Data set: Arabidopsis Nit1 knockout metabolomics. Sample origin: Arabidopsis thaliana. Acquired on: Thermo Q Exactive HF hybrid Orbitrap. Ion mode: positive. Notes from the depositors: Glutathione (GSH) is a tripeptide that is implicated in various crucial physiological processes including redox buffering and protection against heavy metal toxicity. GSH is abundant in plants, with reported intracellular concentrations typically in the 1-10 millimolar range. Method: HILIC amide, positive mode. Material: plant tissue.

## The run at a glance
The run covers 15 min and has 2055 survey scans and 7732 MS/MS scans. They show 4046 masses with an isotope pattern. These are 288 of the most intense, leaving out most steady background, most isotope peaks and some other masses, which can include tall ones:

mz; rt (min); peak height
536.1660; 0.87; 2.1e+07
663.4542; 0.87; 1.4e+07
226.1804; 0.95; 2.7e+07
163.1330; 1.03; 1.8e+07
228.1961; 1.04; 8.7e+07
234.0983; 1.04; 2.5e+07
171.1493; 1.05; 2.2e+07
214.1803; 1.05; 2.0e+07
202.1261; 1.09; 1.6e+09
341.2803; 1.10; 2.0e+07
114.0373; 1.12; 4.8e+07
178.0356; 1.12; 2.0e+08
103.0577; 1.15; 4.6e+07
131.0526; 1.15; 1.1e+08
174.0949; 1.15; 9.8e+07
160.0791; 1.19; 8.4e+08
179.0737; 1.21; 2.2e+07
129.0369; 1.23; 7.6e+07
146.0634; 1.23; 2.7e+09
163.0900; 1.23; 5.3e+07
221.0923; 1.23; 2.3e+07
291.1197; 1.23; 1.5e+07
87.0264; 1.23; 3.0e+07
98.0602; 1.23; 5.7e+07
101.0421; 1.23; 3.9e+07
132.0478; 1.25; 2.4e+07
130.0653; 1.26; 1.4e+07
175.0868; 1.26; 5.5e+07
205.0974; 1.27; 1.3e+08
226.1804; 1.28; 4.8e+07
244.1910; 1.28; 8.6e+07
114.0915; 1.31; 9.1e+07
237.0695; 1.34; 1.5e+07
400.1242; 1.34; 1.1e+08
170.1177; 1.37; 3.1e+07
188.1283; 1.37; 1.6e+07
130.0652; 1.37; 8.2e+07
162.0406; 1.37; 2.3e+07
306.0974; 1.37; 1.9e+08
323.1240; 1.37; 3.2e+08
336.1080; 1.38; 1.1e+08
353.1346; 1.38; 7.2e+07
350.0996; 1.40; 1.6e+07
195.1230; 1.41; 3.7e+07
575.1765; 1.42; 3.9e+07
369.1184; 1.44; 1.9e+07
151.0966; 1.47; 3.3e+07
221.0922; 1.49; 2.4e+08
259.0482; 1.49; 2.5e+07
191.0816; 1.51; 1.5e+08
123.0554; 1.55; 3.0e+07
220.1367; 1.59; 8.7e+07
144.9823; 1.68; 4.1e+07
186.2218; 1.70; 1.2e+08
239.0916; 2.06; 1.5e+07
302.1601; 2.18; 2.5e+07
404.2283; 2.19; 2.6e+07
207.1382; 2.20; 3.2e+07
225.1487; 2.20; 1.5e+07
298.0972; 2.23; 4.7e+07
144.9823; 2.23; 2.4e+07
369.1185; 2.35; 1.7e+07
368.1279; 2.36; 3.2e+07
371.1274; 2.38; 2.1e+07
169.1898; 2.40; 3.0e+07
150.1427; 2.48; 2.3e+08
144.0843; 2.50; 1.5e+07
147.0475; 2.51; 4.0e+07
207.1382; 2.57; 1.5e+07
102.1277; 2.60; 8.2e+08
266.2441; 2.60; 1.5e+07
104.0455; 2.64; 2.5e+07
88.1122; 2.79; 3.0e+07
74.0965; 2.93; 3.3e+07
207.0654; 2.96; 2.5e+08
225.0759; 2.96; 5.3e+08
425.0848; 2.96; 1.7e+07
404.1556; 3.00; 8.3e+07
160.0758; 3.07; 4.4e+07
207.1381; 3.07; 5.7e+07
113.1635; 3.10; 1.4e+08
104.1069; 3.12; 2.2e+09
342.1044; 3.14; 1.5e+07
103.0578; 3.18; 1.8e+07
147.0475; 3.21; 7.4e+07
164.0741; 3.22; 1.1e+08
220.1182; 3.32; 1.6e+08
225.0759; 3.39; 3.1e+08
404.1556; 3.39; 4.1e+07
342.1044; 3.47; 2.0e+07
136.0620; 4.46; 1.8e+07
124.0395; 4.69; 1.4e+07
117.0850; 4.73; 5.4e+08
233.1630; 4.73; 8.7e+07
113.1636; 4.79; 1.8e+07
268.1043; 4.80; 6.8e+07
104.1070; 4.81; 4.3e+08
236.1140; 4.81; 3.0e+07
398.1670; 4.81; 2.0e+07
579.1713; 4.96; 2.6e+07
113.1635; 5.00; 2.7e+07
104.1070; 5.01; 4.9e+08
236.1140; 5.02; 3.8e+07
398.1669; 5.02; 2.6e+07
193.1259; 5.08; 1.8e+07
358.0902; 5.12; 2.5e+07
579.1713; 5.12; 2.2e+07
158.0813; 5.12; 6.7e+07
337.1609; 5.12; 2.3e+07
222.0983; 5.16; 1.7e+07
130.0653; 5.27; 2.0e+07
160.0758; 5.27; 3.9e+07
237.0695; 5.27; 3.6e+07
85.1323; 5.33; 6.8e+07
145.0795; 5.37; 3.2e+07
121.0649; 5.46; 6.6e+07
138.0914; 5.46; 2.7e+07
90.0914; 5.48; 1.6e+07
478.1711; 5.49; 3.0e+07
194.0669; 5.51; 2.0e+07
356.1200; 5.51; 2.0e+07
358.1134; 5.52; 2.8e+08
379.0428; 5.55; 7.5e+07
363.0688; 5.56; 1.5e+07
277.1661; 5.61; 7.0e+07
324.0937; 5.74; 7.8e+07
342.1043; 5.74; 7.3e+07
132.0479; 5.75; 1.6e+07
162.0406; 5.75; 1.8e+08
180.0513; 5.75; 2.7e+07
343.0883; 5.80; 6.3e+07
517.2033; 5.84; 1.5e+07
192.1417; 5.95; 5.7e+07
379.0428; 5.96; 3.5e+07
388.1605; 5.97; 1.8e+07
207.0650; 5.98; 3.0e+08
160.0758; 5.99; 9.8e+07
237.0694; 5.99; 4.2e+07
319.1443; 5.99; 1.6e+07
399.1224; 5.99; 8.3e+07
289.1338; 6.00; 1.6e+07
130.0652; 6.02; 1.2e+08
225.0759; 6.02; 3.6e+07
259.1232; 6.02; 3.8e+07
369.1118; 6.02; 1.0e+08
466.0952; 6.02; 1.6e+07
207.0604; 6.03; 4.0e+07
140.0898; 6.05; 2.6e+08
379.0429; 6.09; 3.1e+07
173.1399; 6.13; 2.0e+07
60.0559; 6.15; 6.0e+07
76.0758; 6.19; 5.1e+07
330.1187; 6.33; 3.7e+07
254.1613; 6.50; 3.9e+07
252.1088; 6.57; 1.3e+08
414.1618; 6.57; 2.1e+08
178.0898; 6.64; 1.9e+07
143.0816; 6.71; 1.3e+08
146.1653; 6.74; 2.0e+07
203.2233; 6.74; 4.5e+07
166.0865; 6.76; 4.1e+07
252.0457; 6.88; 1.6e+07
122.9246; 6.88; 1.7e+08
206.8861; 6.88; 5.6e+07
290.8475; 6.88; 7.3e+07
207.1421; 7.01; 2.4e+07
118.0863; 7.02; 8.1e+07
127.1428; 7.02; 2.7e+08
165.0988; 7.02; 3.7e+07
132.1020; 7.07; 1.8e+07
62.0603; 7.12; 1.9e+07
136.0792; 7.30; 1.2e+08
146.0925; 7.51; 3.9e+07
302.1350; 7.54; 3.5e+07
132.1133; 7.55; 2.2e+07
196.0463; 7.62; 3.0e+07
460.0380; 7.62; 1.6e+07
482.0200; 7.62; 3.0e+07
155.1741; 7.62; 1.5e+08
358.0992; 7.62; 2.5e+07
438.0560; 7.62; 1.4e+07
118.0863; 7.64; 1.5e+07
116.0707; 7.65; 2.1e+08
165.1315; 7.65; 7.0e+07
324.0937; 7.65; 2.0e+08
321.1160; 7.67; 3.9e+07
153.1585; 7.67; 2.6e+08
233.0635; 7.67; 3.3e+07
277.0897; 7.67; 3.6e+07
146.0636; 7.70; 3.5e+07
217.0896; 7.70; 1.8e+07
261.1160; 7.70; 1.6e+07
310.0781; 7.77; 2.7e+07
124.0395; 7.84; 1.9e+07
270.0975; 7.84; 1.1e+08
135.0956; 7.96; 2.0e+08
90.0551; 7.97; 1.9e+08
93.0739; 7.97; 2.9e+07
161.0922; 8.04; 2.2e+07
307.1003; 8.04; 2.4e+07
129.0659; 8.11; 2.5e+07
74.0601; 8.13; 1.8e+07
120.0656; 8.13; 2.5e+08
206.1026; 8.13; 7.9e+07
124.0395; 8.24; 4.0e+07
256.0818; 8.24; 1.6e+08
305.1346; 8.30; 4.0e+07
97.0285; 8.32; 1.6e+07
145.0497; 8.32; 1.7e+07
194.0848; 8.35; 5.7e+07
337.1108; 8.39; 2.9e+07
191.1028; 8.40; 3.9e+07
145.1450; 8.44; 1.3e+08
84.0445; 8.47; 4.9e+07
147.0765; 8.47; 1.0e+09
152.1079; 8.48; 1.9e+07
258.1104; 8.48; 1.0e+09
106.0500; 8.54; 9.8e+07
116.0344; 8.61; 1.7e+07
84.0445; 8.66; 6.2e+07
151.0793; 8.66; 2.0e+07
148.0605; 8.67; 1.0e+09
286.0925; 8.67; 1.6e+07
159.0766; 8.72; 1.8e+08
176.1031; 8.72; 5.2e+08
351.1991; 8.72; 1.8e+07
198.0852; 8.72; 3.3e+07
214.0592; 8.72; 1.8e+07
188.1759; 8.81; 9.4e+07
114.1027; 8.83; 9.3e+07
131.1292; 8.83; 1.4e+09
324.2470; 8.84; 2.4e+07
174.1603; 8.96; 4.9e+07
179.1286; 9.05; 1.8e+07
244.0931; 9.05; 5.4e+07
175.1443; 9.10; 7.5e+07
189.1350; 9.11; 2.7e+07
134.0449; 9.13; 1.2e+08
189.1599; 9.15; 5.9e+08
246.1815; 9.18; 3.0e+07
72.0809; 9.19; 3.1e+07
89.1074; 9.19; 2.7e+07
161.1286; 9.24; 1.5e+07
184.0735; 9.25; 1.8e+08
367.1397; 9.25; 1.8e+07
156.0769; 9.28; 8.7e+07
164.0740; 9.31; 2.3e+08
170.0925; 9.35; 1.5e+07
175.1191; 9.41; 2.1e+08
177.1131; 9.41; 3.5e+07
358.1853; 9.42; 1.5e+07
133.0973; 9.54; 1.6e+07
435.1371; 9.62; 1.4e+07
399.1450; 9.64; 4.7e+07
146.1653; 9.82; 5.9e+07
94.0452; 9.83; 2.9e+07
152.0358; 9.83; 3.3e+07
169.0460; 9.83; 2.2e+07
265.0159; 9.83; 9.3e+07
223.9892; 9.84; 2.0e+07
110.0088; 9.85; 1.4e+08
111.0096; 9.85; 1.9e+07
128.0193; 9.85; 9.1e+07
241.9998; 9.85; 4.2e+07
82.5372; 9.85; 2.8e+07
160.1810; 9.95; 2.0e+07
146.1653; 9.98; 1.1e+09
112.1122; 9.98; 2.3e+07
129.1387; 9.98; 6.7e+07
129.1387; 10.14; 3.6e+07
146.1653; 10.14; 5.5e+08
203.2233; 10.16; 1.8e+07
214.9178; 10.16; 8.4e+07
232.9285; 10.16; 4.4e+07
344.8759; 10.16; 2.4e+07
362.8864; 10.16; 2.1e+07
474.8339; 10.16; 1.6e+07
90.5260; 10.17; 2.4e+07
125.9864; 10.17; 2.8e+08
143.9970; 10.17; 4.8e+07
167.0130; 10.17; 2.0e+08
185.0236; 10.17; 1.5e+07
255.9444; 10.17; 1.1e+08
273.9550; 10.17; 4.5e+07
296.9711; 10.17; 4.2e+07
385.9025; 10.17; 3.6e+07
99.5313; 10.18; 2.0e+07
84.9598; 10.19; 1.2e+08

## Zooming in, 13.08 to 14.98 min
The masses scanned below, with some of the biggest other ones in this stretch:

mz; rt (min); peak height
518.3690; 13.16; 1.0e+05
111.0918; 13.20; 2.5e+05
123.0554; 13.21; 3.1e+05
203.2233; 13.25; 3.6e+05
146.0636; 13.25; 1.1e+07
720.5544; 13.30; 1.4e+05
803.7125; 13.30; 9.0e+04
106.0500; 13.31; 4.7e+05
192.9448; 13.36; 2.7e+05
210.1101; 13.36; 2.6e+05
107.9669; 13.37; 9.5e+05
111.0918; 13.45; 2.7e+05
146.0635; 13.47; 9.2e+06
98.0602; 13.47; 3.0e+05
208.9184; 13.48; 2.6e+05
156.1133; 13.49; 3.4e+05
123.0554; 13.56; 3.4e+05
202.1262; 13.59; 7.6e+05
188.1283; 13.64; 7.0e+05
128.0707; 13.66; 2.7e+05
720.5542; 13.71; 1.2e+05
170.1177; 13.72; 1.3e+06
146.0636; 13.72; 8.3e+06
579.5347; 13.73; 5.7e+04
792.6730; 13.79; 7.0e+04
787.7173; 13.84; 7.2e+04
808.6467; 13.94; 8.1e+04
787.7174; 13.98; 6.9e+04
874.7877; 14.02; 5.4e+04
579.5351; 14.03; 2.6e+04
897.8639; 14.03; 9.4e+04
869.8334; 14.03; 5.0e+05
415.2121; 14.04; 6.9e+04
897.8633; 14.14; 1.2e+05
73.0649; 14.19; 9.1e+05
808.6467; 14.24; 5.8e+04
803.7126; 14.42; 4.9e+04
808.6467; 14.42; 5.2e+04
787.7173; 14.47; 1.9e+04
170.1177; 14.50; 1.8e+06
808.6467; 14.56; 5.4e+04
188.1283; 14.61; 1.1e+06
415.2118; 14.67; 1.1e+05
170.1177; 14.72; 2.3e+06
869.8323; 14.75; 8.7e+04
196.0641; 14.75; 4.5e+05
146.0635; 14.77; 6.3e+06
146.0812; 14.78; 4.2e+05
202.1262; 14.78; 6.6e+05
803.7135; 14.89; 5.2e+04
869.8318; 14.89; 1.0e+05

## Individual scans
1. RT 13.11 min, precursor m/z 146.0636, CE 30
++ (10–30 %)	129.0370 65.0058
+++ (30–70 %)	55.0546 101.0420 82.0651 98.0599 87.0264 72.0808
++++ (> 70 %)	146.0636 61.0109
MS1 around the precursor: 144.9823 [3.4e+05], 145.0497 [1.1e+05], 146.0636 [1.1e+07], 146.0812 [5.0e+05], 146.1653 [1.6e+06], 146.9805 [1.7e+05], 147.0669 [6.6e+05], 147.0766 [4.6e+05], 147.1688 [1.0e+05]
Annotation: Composition C6H12NOS+; not identified further. (p = 1.00). Likely class: Sulfoxides.
Peaks:
  m/z 55.0546 C4H7+ (C2H5NOS lost)
  m/z 61.0109 C2H5S+ (C4H7NO lost)
  m/z 65.0058 CH5OS+ (C5H7N lost)
  m/z 72.0808 C4H10N+ (C2H2OS lost)
  m/z 82.0651 C5H8N+ (CH4OS lost)
  m/z 87.0264 C4H7S+ (C2H5NO lost)
  m/z 98.0599 C5H8NO+ (CH4S lost)
  m/z 101.0420 C5H9S+ (CH3NO lost)
  m/z 129.0370 C6H9OS+ (NH3 lost)
  m/z 146.0636 precursor

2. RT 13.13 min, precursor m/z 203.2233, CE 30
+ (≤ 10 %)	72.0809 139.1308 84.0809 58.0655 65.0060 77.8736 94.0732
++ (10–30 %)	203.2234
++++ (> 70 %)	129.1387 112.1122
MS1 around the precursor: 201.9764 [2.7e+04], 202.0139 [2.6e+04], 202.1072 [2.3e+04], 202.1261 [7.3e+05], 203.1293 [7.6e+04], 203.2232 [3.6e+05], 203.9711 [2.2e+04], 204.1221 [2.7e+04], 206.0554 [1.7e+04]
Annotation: C10H26N4, seen as [M+H]+. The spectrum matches Spermine, C(CCNCCCN)CNCCCN (MSI level 2).
Peaks:
  m/z 58.0655 C3H8N+
  m/z 72.0809 C4H10N+
  m/z 84.0809 C5H10N+
  m/z 129.1387 C7H17N2+ (piece *CCCCNCCCN)
  m/z 203.2234 precursor

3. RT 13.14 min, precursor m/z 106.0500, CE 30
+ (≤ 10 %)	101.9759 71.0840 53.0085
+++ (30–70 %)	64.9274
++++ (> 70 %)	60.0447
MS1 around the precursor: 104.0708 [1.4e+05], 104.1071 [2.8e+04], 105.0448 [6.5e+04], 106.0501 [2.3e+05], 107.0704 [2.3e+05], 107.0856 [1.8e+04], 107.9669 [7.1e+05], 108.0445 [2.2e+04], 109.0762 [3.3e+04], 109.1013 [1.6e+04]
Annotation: Ion C3H8NO3+, likely [M+H]+ of C3H7NO3; structure open. (p = 0.93). Likely class: Carboxylic acids and derivatives.
Candidates for C3H7NO3 [M+H]+, with the chance of each:
  SERINE, NC(CO)C(=O)O: 30%
  none of these: 70%
Peaks:
  m/z 60.0447 C2H6NO+ (CH2O2 lost)

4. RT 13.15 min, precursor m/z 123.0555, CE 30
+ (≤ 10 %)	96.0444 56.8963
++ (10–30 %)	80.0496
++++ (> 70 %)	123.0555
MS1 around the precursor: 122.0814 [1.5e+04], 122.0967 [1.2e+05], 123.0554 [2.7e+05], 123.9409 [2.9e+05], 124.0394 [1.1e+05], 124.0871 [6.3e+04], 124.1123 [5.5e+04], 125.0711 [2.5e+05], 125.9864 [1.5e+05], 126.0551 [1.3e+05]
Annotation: Ion C6H7N2O+, likely [M+H]+ of C6H6N2O; structure open. (p = 0.93).
Candidates for C6H6N2O [M+H]+, with the chance of each:
  Nicotinamide, NC(=O)c1cccnc1: 48%
  Isonicotinamide, NC(=O)c1ccncc1: 21%
  none of these: 31%
Peaks:
  m/z 80.0496 C5H6N+ (HNCO lost)
  m/z 96.0444 C5H6NO+ (HCN lost)
  m/z 123.0555 precursor

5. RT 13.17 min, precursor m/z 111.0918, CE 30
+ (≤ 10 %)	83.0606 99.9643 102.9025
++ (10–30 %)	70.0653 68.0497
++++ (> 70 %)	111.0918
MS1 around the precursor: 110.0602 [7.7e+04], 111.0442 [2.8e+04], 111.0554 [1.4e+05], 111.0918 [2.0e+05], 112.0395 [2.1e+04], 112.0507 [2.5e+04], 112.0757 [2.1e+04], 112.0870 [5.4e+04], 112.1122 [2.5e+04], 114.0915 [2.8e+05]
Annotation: Composition C6H11N2+; not identified further. (p = 0.99).
Peaks:
  m/z 68.0497 C4H6N+ (C2H5N lost)
  m/z 70.0653 C4H8N+ (C2H3N lost)
  m/z 83.0606 C4H7N2+ (C2H4 lost)
  m/z 111.0918 precursor

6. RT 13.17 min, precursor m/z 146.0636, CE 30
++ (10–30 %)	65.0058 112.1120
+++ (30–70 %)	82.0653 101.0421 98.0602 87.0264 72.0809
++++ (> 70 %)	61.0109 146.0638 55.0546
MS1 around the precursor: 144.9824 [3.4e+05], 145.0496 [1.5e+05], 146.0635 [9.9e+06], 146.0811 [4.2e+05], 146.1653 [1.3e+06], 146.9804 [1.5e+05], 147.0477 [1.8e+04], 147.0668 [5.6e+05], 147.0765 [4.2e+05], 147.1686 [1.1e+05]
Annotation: Composition C6H12NOS+; not identified further. (p = 1.00).
Peaks:
  m/z 55.0546 C4H7+ (C2H5NOS lost)
  m/z 61.0109 C2H5S+ (C4H7NO lost)
  m/z 65.0058 CH5OS+ (C5H7N lost)
  m/z 72.0809 C4H10N+ (C2H2OS lost)
  m/z 82.0653 C5H8N+ (CH4OS lost)
  m/z 87.0264 C4H7S+ (C2H5NO lost)
  m/z 98.0602 C5H8NO+ (CH4S lost)
  m/z 101.0421 C5H9S+ (CH3NO lost)
  m/z 146.0638 precursor

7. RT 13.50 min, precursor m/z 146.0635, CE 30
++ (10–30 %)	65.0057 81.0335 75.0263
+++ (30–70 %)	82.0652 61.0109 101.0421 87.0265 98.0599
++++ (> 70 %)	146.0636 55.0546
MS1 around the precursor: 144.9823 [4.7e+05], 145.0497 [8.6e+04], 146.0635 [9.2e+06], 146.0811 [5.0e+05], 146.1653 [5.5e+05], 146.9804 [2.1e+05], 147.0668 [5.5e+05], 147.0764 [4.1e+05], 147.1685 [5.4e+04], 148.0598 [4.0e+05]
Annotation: Composition C6H12NOS+; not identified further. (p = 1.00). Likely class: Sulfoxides.
Peaks:
  m/z 55.0546 C4H7+ (C2H5NOS lost)
  m/z 61.0109 C2H5S+ (C4H7NO lost)
  m/z 65.0057 CH5OS+ (C5H7N lost)
  m/z 75.0263 C3H7S+ (C3H5NO lost)
  m/z 81.0335 C5H5O+
  m/z 82.0652 C5H8N+ (CH4OS lost)
  m/z 87.0265 C4H7S+ (C2H5NO lost)
  m/z 98.0599 C5H8NO+ (CH4S lost)
  m/z 101.0421 C5H9S+ (CH3NO lost)
  m/z 146.0636 precursor

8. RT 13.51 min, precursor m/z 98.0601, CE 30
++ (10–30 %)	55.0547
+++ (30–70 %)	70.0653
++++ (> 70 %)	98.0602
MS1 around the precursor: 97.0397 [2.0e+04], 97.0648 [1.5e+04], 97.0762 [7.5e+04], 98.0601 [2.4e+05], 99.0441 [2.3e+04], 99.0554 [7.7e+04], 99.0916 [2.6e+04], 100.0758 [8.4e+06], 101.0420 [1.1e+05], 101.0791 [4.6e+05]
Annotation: Composition C5H8NO+; not identified further. May be an in-source fragment. (p = 1.00).
Peaks:
  m/z 55.0547 C4H7+ (HNCO lost)
  m/z 70.0653 C4H8N+ (CO lost)
  m/z 98.0602 precursor

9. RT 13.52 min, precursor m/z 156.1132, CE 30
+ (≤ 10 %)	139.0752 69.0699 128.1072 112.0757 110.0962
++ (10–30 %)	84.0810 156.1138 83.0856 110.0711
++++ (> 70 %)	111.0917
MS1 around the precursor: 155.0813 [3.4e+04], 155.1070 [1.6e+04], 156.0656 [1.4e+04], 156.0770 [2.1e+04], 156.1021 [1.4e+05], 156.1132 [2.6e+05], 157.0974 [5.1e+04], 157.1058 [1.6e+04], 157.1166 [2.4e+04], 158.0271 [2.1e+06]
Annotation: Composition C7H14N3O+; not identified further. (p = 0.98).
Peaks:
  m/z 69.0699 C5H9+ (C2H5N3O lost)
  m/z 83.0856 C6H11+ (CH3N3O lost)
  m/z 84.0810 C5H10N+ (C2H4N2O lost)
  m/z 110.0711 C5H8N3+ (C2H6O lost)
  m/z 111.0917 C6H11N2+ (CH3NO lost)
  m/z 112.0757 C6H10NO+ (CH4N2 lost)
  m/z 156.1138 precursor

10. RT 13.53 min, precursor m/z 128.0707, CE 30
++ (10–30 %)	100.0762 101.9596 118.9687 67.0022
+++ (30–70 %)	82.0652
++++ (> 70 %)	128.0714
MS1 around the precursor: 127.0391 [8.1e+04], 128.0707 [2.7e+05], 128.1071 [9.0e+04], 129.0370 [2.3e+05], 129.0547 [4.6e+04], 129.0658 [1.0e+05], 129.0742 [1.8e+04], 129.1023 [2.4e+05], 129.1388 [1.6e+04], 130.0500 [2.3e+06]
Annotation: Composition C6H10NO2+; not identified further. (p = 0.98).
Peaks:
  m/z 82.0652 C5H8N+ (CH2O2 lost)
  m/z 100.0762 C5H10NO+ (CO lost)
  m/z 128.0714 precursor

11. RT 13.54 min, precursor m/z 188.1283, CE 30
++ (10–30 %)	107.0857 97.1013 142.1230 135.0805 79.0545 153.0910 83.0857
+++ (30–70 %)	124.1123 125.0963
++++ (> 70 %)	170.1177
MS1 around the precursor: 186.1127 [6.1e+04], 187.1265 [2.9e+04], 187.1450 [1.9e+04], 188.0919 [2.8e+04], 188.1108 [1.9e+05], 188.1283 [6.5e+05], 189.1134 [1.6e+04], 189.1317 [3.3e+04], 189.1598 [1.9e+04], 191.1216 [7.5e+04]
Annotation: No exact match. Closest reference: Azelaic acid, O=C(O)CCCCCCCC(=O)O ([M+H]+ 189.1121), shifted by -0.9840 (+HN -O). Likely C9H17NO3, observed as [M+H]+. The scaffold is a hypothesis.
Peaks:
  m/z 79.0545 C6H7+
  m/z 83.0857 C6H11+
  m/z 97.1013 C7H13+ (C2H5NO3 lost)
  m/z 107.0857 C8H11+
  m/z 124.1123 C8H14N+ (CH2O2 + H2O lost)
  m/z 125.0963 C8H13O+ (CH5NO2 lost)
  m/z 135.0805 C9H11O+ (2 H2O + NH3 lost)
  m/z 142.1230 C8H16NO+ (CH2O2 lost)
  m/z 153.0910 C9H13O2+ (H2O + NH3 lost)
  m/z 170.1177 C9H16NO2+ (H2O lost)

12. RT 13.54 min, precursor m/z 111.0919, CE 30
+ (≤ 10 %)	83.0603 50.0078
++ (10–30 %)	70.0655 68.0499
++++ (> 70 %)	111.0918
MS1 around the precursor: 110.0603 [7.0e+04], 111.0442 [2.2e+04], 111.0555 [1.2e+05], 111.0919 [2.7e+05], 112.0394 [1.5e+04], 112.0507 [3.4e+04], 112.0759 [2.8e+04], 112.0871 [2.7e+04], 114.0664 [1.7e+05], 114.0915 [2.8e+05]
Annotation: Composition C6H11N2+; not identified further. (p = 1.00).
Peaks:
  m/z 68.0499 C4H6N+ (C2H5N lost)
  m/z 70.0655 C4H8N+ (C2H3N lost)
  m/z 83.0603 C4H7N2+ (C2H4 lost)
  m/z 111.0918 precursor

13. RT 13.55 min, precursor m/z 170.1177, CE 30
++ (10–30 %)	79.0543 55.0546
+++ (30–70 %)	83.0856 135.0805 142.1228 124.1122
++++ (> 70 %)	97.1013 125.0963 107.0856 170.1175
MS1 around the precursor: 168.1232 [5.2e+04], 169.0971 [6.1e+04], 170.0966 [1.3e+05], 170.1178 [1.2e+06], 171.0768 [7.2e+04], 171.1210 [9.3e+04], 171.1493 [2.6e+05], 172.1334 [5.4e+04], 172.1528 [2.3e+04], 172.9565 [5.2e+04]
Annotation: Composition C9H16NO2+; not identified further. (p = 1.00).
Peaks:
  m/z 55.0546 C4H7+
  m/z 79.0543 C6H7+ (C3H9NO2 lost)
  m/z 83.0856 C6H11+ (C3H5NO2 lost)
  m/z 97.1013 C7H13+ (C2H3NO2 lost)
  m/z 107.0856 C8H11+ (CH5NO2 lost)
  m/z 124.1122 C8H14N+ (CH2O2 lost)
  m/z 125.0963 C8H13O+ (CH3NO lost)
  m/z 135.0805 C9H11O+ (H2O + NH3 lost)
  m/z 142.1228 C8H16NO+ (CO lost)
  m/z 170.1175 precursor

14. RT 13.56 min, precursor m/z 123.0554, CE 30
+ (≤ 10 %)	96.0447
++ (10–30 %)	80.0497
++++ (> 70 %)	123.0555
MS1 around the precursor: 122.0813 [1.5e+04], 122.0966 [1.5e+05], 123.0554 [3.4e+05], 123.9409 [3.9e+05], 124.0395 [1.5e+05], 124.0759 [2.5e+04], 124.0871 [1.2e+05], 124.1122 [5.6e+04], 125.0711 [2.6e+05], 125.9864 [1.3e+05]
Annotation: [M+H]+ of C6H6N2O: Nicotinamide, NC(=O)c1cccnc1. (p = 0.91).
Candidates for C6H6N2O [M+H]+, with the chance of each:
  Nicotinamide, NC(=O)c1cccnc1: 91%
  none of these: 9%
Peaks:
  m/z 80.0497 C5H6N+ (HNCO lost)
  m/z 96.0447 C5H6NO+ (HCN lost)
  m/z 123.0555 precursor

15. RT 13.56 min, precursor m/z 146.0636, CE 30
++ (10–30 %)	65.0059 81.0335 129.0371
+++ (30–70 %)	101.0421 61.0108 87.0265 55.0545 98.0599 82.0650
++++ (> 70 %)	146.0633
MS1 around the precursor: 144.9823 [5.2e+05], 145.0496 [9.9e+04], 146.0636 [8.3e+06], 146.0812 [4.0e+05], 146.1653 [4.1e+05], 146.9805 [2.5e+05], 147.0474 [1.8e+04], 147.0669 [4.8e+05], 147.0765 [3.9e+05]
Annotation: Composition C6H12NOS+; not identified further. (p = 1.00). Likely class: Sulfoxides.
Peaks:
  m/z 55.0545 C4H7+ (C2H5NOS lost)
  m/z 61.0108 C2H5S+ (C4H7NO lost)
  m/z 65.0059 CH5OS+ (C5H7N lost)
  m/z 81.0335 C5H5O+
  m/z 82.0650 C5H8N+ (CH4OS lost)
  m/z 87.0265 C4H7S+ (C2H5NO lost)
  m/z 98.0599 C5H8NO+ (CH4S lost)
  m/z 101.0421 C5H9S+ (CH3NO lost)
  m/z 129.0371 C6H9OS+ (NH3 lost)
  m/z 146.0633 precursor

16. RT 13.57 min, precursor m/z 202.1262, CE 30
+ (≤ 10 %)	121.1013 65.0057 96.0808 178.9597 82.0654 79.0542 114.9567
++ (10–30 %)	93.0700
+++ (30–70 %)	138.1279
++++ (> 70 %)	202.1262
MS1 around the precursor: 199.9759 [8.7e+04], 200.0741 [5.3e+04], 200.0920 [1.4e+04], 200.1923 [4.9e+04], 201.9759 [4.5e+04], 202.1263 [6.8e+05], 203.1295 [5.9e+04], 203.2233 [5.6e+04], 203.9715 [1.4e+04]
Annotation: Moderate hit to 9-methanesulfinylnonanenitrile, CS(=O)CCCCCCCCC#N; C10H19NOS as [M+H]+. The formula is firmer than the structure.
Peaks:
  m/z 79.0542 C6H7+
  m/z 82.0654 C5H8N+
  m/z 93.0700 C7H9+
  m/z 96.0808 C6H10N+
  m/z 121.1013 C9H13+
  m/z 138.1279 C9H16N+ (CH4OS lost)
  m/z 202.1262 precursor

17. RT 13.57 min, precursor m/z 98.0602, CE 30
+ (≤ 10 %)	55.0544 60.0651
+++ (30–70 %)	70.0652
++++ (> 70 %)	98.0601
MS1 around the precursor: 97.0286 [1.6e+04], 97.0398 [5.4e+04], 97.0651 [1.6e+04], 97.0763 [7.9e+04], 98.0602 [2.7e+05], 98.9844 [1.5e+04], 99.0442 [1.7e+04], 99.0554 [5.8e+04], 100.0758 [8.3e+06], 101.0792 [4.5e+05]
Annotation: Composition C5H8NO+; not identified further. May be an in-source fragment. (p = 0.99).
Peaks:
  m/z 55.0544 C4H7+ (HNCO lost)
  m/z 70.0652 C4H8N+ (CO lost)
  m/z 98.0601 precursor

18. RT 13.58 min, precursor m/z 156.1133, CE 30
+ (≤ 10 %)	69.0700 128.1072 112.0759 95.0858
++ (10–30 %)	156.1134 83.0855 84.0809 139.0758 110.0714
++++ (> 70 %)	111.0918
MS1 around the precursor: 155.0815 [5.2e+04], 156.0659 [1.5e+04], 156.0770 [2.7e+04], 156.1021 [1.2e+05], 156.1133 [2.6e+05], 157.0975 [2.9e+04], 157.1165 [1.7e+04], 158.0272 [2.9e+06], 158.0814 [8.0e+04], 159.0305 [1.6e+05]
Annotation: Composition C7H14N3O+; not identified further. (p = 0.98).
Peaks:
  m/z 69.0700 C5H9+ (C2H5N3O lost)
  m/z 83.0855 C6H11+ (CH3N3O lost)
  m/z 84.0809 C5H10N+ (C2H4N2O lost)
  m/z 110.0714 C5H8N3+ (C2H6O lost)
  m/z 111.0918 C6H11N2+ (CH3NO lost)
  m/z 112.0759 C6H10NO+ (CH4N2 lost)
  m/z 156.1134 precursor

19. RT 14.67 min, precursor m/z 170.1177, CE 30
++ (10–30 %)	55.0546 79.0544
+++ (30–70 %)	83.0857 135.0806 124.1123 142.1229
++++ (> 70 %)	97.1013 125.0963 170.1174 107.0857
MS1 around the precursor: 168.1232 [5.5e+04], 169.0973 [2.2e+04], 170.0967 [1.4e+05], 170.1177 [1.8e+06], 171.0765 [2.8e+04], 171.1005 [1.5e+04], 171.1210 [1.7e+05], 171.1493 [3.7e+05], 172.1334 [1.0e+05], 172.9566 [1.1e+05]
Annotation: Composition C9H16NO2+; not identified further. (p = 1.00).
Peaks:
  m/z 55.0546 C4H7+
  m/z 79.0544 C6H7+ (C3H9NO2 lost)
  m/z 83.0857 C6H11+ (C3H5NO2 lost)
  m/z 97.1013 C7H13+ (C2H3NO2 lost)
  m/z 107.0857 C8H11+ (CH5NO2 lost)
  m/z 124.1123 C8H14N+ (CH2O2 lost)
  m/z 125.0963 C8H13O+ (CH3NO lost)
  m/z 135.0806 C9H11O+ (H2O + NH3 lost)
  m/z 142.1229 C8H16NO+ (CO lost)
  m/z 170.1174 precursor

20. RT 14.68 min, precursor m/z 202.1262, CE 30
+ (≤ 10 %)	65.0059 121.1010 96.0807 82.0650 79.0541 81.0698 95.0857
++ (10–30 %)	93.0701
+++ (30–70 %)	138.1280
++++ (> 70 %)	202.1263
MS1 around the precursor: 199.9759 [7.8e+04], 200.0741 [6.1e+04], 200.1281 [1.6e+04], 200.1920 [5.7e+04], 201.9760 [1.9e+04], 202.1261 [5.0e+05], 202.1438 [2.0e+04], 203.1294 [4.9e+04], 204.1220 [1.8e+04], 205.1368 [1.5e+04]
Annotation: 9-methanesulfinylnonanenitrile, C10H19NOS, [M+H]+, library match (level 2). SMILES CS(=O)CCCCCCCCC#N.
Peaks:
  m/z 79.0541 C6H7+
  m/z 81.0698 C6H9+
  m/z 82.0650 C5H8N+ (piece *CCCCC#N)
  m/z 93.0701 C7H9+
  m/z 95.0857 C7H11+
  m/z 96.0807 C6H10N+ (piece *CCCCCC#N)
  m/z 121.1010 C9H13+
  m/z 138.1280 C9H16N+ (piece *CCCCCCCCC#N)
  m/z 202.1263 precursor

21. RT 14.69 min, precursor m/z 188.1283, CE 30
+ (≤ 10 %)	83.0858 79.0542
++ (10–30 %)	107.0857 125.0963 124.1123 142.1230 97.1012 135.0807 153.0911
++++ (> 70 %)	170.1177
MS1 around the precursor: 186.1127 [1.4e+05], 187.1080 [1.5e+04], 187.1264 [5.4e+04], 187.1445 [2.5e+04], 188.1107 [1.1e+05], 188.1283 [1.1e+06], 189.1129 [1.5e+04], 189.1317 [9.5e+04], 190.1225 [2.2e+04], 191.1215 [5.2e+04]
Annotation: Ion C9H18NO3+, likely [M+H]+ of C9H17NO3; structure open. (p = 0.98).
Candidates for C9H17NO3 [M+H]+, with the chance of each:
  9-amino-9-oxononanoic acid, NC(=O)CCCCCCCC(=O)O: 33%
  8-amino-7-oxononanoic acid, CC(N)C(=O)CCCCCC(=O)O: 7%
  8-amino-2-methyl-8-oxooctanoic acid, CC(CCCCCC(N)=O)C(=O)O: 5%
  none of these: 55%
Peaks:
  m/z 79.0542 C6H7+
  m/z 83.0858 C6H11+
  m/z 97.1012 C7H13+ (C2H5NO3 lost)
  m/z 107.0857 C8H11+
  m/z 124.1123 C8H14N+ (CH2O2 + H2O lost)
  m/z 125.0963 C8H13O+ (CH5NO2 lost)
  m/z 135.0807 C9H11O+ (2 H2O + NH3 lost)
  m/z 142.1230 C8H16NO+ (CH2O2 lost)
  m/z 153.0911 C9H13O2+ (H2O + NH3 lost)
  m/z 170.1177 C9H16NO2+ (H2O lost)

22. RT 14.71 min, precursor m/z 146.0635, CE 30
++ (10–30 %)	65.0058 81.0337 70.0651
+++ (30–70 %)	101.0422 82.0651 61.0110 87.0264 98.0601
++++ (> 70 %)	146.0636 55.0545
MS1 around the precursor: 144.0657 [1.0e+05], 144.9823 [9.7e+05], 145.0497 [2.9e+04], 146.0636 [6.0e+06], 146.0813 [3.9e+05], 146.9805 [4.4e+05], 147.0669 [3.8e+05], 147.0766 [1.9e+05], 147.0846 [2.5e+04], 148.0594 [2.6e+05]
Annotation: Composition C6H12NOS+; not identified further. (p = 1.00). Likely class: Sulfoxides.
Peaks:
  m/z 55.0545 C4H7+ (C2H5NOS lost)
  m/z 61.0110 C2H5S+ (C4H7NO lost)
  m/z 65.0058 CH5OS+ (C5H7N lost)
  m/z 70.0651 C4H8N+ (C2H4OS lost)
  m/z 81.0337 C5H5O+
  m/z 82.0651 C5H8N+ (CH4OS lost)
  m/z 87.0264 C4H7S+ (C2H5NO lost)
  m/z 98.0601 C5H8NO+ (CH4S lost)
  m/z 101.0422 C5H9S+ (CH3NO lost)
  m/z 146.0636 precursor

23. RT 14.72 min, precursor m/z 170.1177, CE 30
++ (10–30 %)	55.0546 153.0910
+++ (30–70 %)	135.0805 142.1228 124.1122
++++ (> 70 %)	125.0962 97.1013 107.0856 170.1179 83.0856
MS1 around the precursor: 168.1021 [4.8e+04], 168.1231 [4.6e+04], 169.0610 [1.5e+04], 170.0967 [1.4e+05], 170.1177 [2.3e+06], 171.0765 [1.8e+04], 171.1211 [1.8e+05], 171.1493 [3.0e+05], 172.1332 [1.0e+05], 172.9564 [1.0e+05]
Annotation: Composition C9H16NO2+; not identified further. (p = 1.00).
Peaks:
  m/z 55.0546 C4H7+
  m/z 83.0856 C6H11+ (C3H5NO2 lost)
  m/z 97.1013 C7H13+ (C2H3NO2 lost)
  m/z 107.0856 C8H11+ (CH5NO2 lost)
  m/z 124.1122 C8H14N+ (CH2O2 lost)
  m/z 125.0962 C8H13O+ (CH3NO lost)
  m/z 135.0805 C9H11O+ (H2O + NH3 lost)
  m/z 142.1228 C8H16NO+ (CO lost)
  m/z 153.0910 C9H13O2+ (NH3 lost)
  m/z 170.1179 precursor

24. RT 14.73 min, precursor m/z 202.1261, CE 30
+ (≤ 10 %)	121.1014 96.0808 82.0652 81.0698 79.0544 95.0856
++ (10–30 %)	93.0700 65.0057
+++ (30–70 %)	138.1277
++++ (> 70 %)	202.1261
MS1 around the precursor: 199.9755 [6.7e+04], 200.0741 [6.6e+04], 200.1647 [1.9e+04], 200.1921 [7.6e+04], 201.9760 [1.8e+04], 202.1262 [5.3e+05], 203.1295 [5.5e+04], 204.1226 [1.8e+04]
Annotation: C10H19NOS, seen as [M+H]+. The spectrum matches 9-methanesulfinylnonanenitrile, C(CCCCCCC#N)CS(C)=O (MSI level 2).
Peaks:
  m/z 79.0544 C6H7+
  m/z 81.0698 C6H9+
  m/z 82.0652 C5H8N+ (piece *CCCCC#N)
  m/z 93.0700 C7H9+
  m/z 95.0856 C7H11+
  m/z 96.0808 C6H10N+ (piece *CCCCCC#N)
  m/z 121.1014 C9H13+
  m/z 138.1277 C9H16N+ (piece *CCCCCCCCC#N)
  m/z 202.1261 precursor

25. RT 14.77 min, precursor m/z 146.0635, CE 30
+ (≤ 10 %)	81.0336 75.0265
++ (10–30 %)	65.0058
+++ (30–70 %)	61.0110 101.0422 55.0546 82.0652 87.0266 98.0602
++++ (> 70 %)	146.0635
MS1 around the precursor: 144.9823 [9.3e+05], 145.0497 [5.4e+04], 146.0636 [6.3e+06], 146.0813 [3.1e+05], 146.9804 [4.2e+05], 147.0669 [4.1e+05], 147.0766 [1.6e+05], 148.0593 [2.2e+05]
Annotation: Composition C6H12NOS+; not identified further. (p = 1.00).
Peaks:
  m/z 55.0546 C4H7+ (C2H5NOS lost)
  m/z 61.0110 C2H5S+ (C4H7NO lost)
  m/z 65.0058 CH5OS+ (C5H7N lost)
  m/z 75.0265 C3H7S+ (C3H5NO lost)
  m/z 81.0336 C5H5O+
  m/z 82.0652 C5H8N+ (CH4OS lost)
  m/z 87.0266 C4H7S+ (C2H5NO lost)
  m/z 98.0602 C5H8NO+ (CH4S lost)
  m/z 101.0422 C5H9S+ (CH3NO lost)
  m/z 146.0635 precursor

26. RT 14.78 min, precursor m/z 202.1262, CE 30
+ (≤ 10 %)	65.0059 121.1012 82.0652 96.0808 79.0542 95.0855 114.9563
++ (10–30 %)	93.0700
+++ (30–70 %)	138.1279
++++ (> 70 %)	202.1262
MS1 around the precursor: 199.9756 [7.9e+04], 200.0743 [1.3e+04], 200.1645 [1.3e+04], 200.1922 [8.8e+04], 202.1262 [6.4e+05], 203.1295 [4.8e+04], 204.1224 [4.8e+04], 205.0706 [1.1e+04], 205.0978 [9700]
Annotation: Likely 9-methanesulfinylnonanenitrile, C[S+]([O-])CCCCCCCCC#N (C10H19NOS, [M+H]+). (p = 0.78).
Candidates for C10H19NOS [M+H]+, with the chance of each:
  9-methanesulfinylnonanenitrile, C[S+]([O-])CCCCCCCCC#N: 78%
  none of these: 22%
Peaks:
  m/z 65.0059 CH5OS+
  m/z 79.0542 C6H7+
  m/z 82.0652 C5H8N+ (piece *CCCCC#N)
  m/z 93.0700 C7H9+
  m/z 95.0855 C7H11+
  m/z 96.0808 C6H10N+ (piece *CCCCCC#N)
  m/z 121.1012 C9H13+
  m/z 138.1279 C9H16N+ (piece *CCCCCCCCC#N)
  m/z 202.1262 precursor

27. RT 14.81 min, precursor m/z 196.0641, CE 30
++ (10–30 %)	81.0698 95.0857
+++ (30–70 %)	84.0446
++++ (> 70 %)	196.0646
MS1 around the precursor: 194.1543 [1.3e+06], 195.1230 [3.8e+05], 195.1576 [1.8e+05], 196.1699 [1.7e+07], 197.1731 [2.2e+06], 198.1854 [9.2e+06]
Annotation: Ion C6H14NO4S+, likely [M+H]+ of C6H13NO4S; structure open. This scan alone may not settle the call. (p = 0.79) The spectrum may be mixed.
Candidates for C6H13NO4S [M+H]+, with the chance of each:
  MES, O=S(=O)(O)CCN1CCOCC1: 10%
  none of these: 90%
Peaks:
  m/z 81.0698 C6H9+
  m/z 84.0446 C4H6NO+
  m/z 196.0646 precursor

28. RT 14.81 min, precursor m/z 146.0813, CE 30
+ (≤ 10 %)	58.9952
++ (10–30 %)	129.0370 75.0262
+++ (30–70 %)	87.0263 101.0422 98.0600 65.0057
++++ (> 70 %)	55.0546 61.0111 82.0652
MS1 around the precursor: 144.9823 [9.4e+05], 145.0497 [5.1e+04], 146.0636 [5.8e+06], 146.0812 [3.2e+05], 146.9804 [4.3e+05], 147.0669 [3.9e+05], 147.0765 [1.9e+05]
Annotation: Tentatively N-Isobutyrylglycine, CC(C)C(=O)NCC(=O)O or a related isomer (C6H11NO3, [M+H]+). The spectrum may be mixed.

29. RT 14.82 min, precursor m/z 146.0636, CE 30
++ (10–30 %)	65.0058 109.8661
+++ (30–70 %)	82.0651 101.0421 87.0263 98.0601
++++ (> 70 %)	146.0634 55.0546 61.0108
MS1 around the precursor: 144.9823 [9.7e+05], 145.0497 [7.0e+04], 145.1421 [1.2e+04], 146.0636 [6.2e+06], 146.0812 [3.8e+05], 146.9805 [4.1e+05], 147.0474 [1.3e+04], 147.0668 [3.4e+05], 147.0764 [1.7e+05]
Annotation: Composition C6H12NOS+; not identified further. (p = 1.00). Likely class: Sulfoxides.
Peaks:
  m/z 55.0546 C4H7+ (C2H5NOS lost)
  m/z 61.0108 C2H5S+ (C4H7NO lost)
  m/z 65.0058 CH5OS+ (C5H7N lost)
  m/z 82.0651 C5H8N+ (CH4OS lost)
  m/z 87.0263 C4H7S+ (C2H5NO lost)
  m/z 98.0601 C5H8NO+ (CH4S lost)
  m/z 101.0421 C5H9S+ (CH3NO lost)
  m/z 146.0634 precursor

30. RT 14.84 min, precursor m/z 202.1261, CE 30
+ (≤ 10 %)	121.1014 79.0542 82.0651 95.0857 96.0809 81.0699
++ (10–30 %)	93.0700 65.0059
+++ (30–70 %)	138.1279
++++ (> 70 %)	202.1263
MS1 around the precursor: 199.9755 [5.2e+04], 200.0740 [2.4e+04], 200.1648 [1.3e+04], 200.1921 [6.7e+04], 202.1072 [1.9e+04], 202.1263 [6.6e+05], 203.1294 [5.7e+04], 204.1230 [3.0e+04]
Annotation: 9-methanesulfinylnonanenitrile, C10H19NOS, [M+H]+, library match (level 2). SMILES C(CC#N)CCCCCCS(C)=O.
Peaks:
  m/z 79.0542 C6H7+
  m/z 81.0699 C6H9+
  m/z 82.0651 C5H8N+ (piece *CCCCC#N)
  m/z 93.0700 C7H9+
  m/z 95.0857 C7H11+
  m/z 96.0809 C6H10N+ (piece *CCCCCC#N)
  m/z 121.1014 C9H13+
  m/z 138.1279 C9H16N+ (piece *CCCCCCCCC#N)
  m/z 202.1263 precursor

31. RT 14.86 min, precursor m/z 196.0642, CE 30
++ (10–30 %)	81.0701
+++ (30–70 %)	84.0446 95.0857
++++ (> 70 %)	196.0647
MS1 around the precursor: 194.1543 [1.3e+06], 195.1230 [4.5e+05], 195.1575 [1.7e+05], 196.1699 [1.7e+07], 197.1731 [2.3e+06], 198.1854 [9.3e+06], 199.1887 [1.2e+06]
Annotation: Ion C6H14NO4S+, likely [M+H]+ of C6H13NO4S; structure open. This scan alone may not settle the call. (p = 0.79) The spectrum may be mixed.
Candidates for C6H13NO4S [M+H]+, with the chance of each:
  MES, O=S(=O)(O)CCN1CCOCC1: 10%
  none of these: 90%
Peaks:
  m/z 81.0701 C6H9+
  m/z 84.0446 C4H6NO+
  m/z 196.0647 precursor

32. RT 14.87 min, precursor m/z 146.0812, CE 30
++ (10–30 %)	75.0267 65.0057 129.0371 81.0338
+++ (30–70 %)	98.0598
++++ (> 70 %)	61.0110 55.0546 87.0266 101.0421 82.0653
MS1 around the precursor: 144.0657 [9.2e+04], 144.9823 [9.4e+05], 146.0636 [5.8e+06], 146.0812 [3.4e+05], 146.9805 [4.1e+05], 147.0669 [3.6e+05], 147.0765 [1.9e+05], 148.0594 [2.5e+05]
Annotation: Composition C6H12NO3+; not identified further. The spectrum may be mixed.

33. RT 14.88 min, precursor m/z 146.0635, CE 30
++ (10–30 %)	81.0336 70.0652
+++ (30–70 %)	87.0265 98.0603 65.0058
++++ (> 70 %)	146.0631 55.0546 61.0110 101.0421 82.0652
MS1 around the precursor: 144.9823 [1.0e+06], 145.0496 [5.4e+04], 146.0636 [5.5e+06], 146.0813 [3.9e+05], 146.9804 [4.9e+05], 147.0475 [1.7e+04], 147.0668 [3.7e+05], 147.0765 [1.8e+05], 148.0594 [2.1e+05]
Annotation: Composition C6H12NOS+; not identified further. (p = 1.00).
Peaks:
  m/z 55.0546 C4H7+ (C2H5NOS lost)
  m/z 61.0110 C2H5S+ (C4H7NO lost)
  m/z 65.0058 CH5OS+ (C5H7N lost)
  m/z 70.0652 C4H8N+ (C2H4OS lost)
  m/z 81.0336 C5H5O+
  m/z 82.0652 C5H8N+ (CH4OS lost)
  m/z 87.0265 C4H7S+ (C2H5NO lost)
  m/z 98.0603 C5H8NO+ (CH4S lost)
  m/z 101.0421 C5H9S+ (CH3NO lost)
  m/z 146.0631 precursor

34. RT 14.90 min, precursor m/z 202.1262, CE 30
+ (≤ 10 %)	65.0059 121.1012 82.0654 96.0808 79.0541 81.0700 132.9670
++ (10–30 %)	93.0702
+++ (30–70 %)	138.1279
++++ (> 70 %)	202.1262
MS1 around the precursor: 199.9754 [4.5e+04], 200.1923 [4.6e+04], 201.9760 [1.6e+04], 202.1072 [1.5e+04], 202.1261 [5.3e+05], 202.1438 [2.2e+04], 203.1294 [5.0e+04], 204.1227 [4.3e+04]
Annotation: Likely 9-methanesulfinylnonanenitrile, C[S+]([O-])CCCCCCCCC#N (C10H19NOS, [M+H]+). (p = 0.78). Likely class: Sulfoxides.
Candidates for C10H19NOS [M+H]+, with the chance of each:
  9-methanesulfinylnonanenitrile, C[S+]([O-])CCCCCCCCC#N: 78%
  none of these: 22%
Peaks:
  m/z 65.0059 CH5OS+
  m/z 79.0541 C6H7+
  m/z 81.0700 C6H9+
  m/z 82.0654 C5H8N+ (piece *CCCCC#N)
  m/z 93.0702 C7H9+
  m/z 96.0808 C6H10N+ (piece *CCCCCC#N)
  m/z 121.1012 C9H13+
  m/z 138.1279 C9H16N+ (piece *CCCCCCCCC#N)
  m/z 202.1262 precursor

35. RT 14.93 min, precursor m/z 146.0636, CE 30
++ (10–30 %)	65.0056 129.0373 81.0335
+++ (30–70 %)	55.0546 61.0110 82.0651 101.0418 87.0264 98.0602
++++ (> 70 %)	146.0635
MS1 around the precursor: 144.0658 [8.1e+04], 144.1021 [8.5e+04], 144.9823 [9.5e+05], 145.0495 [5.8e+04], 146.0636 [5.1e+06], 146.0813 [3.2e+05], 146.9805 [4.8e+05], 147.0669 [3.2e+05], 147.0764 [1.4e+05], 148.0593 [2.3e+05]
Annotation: Composition C6H12NOS+; not identified further. (p = 1.00). Likely class: Sulfoxides.
Peaks:
  m/z 55.0546 C4H7+ (C2H5NOS lost)
  m/z 61.0110 C2H5S+ (C4H7NO lost)
  m/z 65.0056 CH5OS+ (C5H7N lost)
  m/z 81.0335 C5H5O+
  m/z 82.0651 C5H8N+ (CH4OS lost)
  m/z 87.0264 C4H7S+ (C2H5NO lost)
  m/z 98.0602 C5H8NO+ (CH4S lost)
  m/z 101.0418 C5H9S+ (CH3NO lost)
  m/z 129.0373 C6H9OS+ (NH3 lost)
  m/z 146.0635 precursor

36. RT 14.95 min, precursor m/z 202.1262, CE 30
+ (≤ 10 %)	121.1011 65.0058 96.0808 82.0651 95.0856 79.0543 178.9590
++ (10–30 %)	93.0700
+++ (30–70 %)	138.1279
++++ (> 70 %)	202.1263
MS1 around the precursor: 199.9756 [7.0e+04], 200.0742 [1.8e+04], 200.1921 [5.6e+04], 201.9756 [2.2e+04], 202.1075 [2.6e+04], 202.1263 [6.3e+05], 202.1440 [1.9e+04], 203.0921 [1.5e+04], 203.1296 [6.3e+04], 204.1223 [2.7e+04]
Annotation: Neutral formula C10H19NOS ([M+H]+); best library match 9-methanesulfinylnonanenitrile, SMILES N#CCCCCCCCCS(C)=O.
Peaks:
  m/z 79.0543 C6H7+
  m/z 82.0651 C5H8N+ (piece *CCCCC#N)
  m/z 93.0700 C7H9+
  m/z 95.0856 C7H11+
  m/z 96.0808 C6H10N+ (piece *CCCCCC#N)
  m/z 121.1011 C9H13+
  m/z 138.1279 C9H16N+ (piece *CCCCCCCCC#N)
  m/z 202.1263 precursor

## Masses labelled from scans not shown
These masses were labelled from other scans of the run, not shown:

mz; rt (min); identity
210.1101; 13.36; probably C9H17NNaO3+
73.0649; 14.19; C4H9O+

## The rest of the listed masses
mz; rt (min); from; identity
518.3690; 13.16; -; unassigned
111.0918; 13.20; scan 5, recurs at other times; C6H11N2+ (perhaps background, or a peak's tail)
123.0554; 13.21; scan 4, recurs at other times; probably C6H6N2O [M+H]+ (perhaps background, or a peak's tail)
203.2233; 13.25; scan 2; putatively Spermine, C10H26N4 [M+H]+
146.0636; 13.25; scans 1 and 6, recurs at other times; C6H12NOS+ (perhaps background, or a peak's tail)
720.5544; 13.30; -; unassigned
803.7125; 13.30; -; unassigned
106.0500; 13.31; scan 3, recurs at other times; probably C3H7NO3 [M+H]+ (perhaps background, or a peak's tail)
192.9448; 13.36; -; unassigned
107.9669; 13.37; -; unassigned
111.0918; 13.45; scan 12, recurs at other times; C6H11N2+ (perhaps background, or a peak's tail)
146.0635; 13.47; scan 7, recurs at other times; C6H12NOS+ (perhaps background, or a peak's tail)
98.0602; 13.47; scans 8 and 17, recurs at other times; C5H8NO+ (perhaps background, or a peak's tail)
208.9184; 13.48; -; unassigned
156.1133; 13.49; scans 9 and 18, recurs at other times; C7H14N3O+ (perhaps background, or a peak's tail)
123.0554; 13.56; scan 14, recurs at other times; Nicotinamide, C6H6N2O [M+H]+ (perhaps background, or a peak's tail)
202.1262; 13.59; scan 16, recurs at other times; tentatively 9-methanesulfinylnonanenitrile or an isomer, C10H19NOS [M+H]+ (perhaps background, or a peak's tail)
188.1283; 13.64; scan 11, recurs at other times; probably C9H17NO3 [M+H]+ (perhaps background, or a peak's tail)
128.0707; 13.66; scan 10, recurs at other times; C6H10NO2+ (perhaps background, or a peak's tail)
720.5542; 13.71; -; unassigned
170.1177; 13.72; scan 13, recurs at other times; C9H16NO2+ (perhaps background, or a peak's tail)
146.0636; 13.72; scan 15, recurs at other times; C6H12NOS+ (perhaps background, or a peak's tail)
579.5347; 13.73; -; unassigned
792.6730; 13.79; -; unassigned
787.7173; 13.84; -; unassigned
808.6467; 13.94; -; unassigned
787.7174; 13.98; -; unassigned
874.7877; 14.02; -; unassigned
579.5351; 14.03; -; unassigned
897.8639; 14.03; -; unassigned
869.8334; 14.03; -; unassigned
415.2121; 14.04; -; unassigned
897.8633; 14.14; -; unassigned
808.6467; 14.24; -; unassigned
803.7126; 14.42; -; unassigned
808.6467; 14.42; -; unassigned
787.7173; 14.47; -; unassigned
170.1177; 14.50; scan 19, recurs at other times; C9H16NO2+ (perhaps background, or a peak's tail)
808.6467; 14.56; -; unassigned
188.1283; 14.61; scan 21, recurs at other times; probably C9H17NO3 [M+H]+ (perhaps background, or a peak's tail)
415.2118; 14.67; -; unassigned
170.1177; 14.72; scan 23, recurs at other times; C9H16NO2+ (perhaps background, or a peak's tail)
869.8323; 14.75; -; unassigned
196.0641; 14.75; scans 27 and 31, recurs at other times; probably C6H13NO4S [M+H]+ (the spectrum may be mixed) (perhaps background, or a peak's tail)
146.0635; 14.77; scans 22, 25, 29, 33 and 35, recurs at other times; C6H12NOS+ (perhaps background, or a peak's tail)
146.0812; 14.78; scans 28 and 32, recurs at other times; tentatively N-Isobutyrylglycine or an isomer, C6H11NO3 [M+H]+ (the spectrum may be mixed) (perhaps background, or a peak's tail)
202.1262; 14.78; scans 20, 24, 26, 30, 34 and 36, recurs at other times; putatively 9-methanesulfinylnonanenitrile, C10H19NOS [M+H]+ (perhaps background, or a peak's tail)
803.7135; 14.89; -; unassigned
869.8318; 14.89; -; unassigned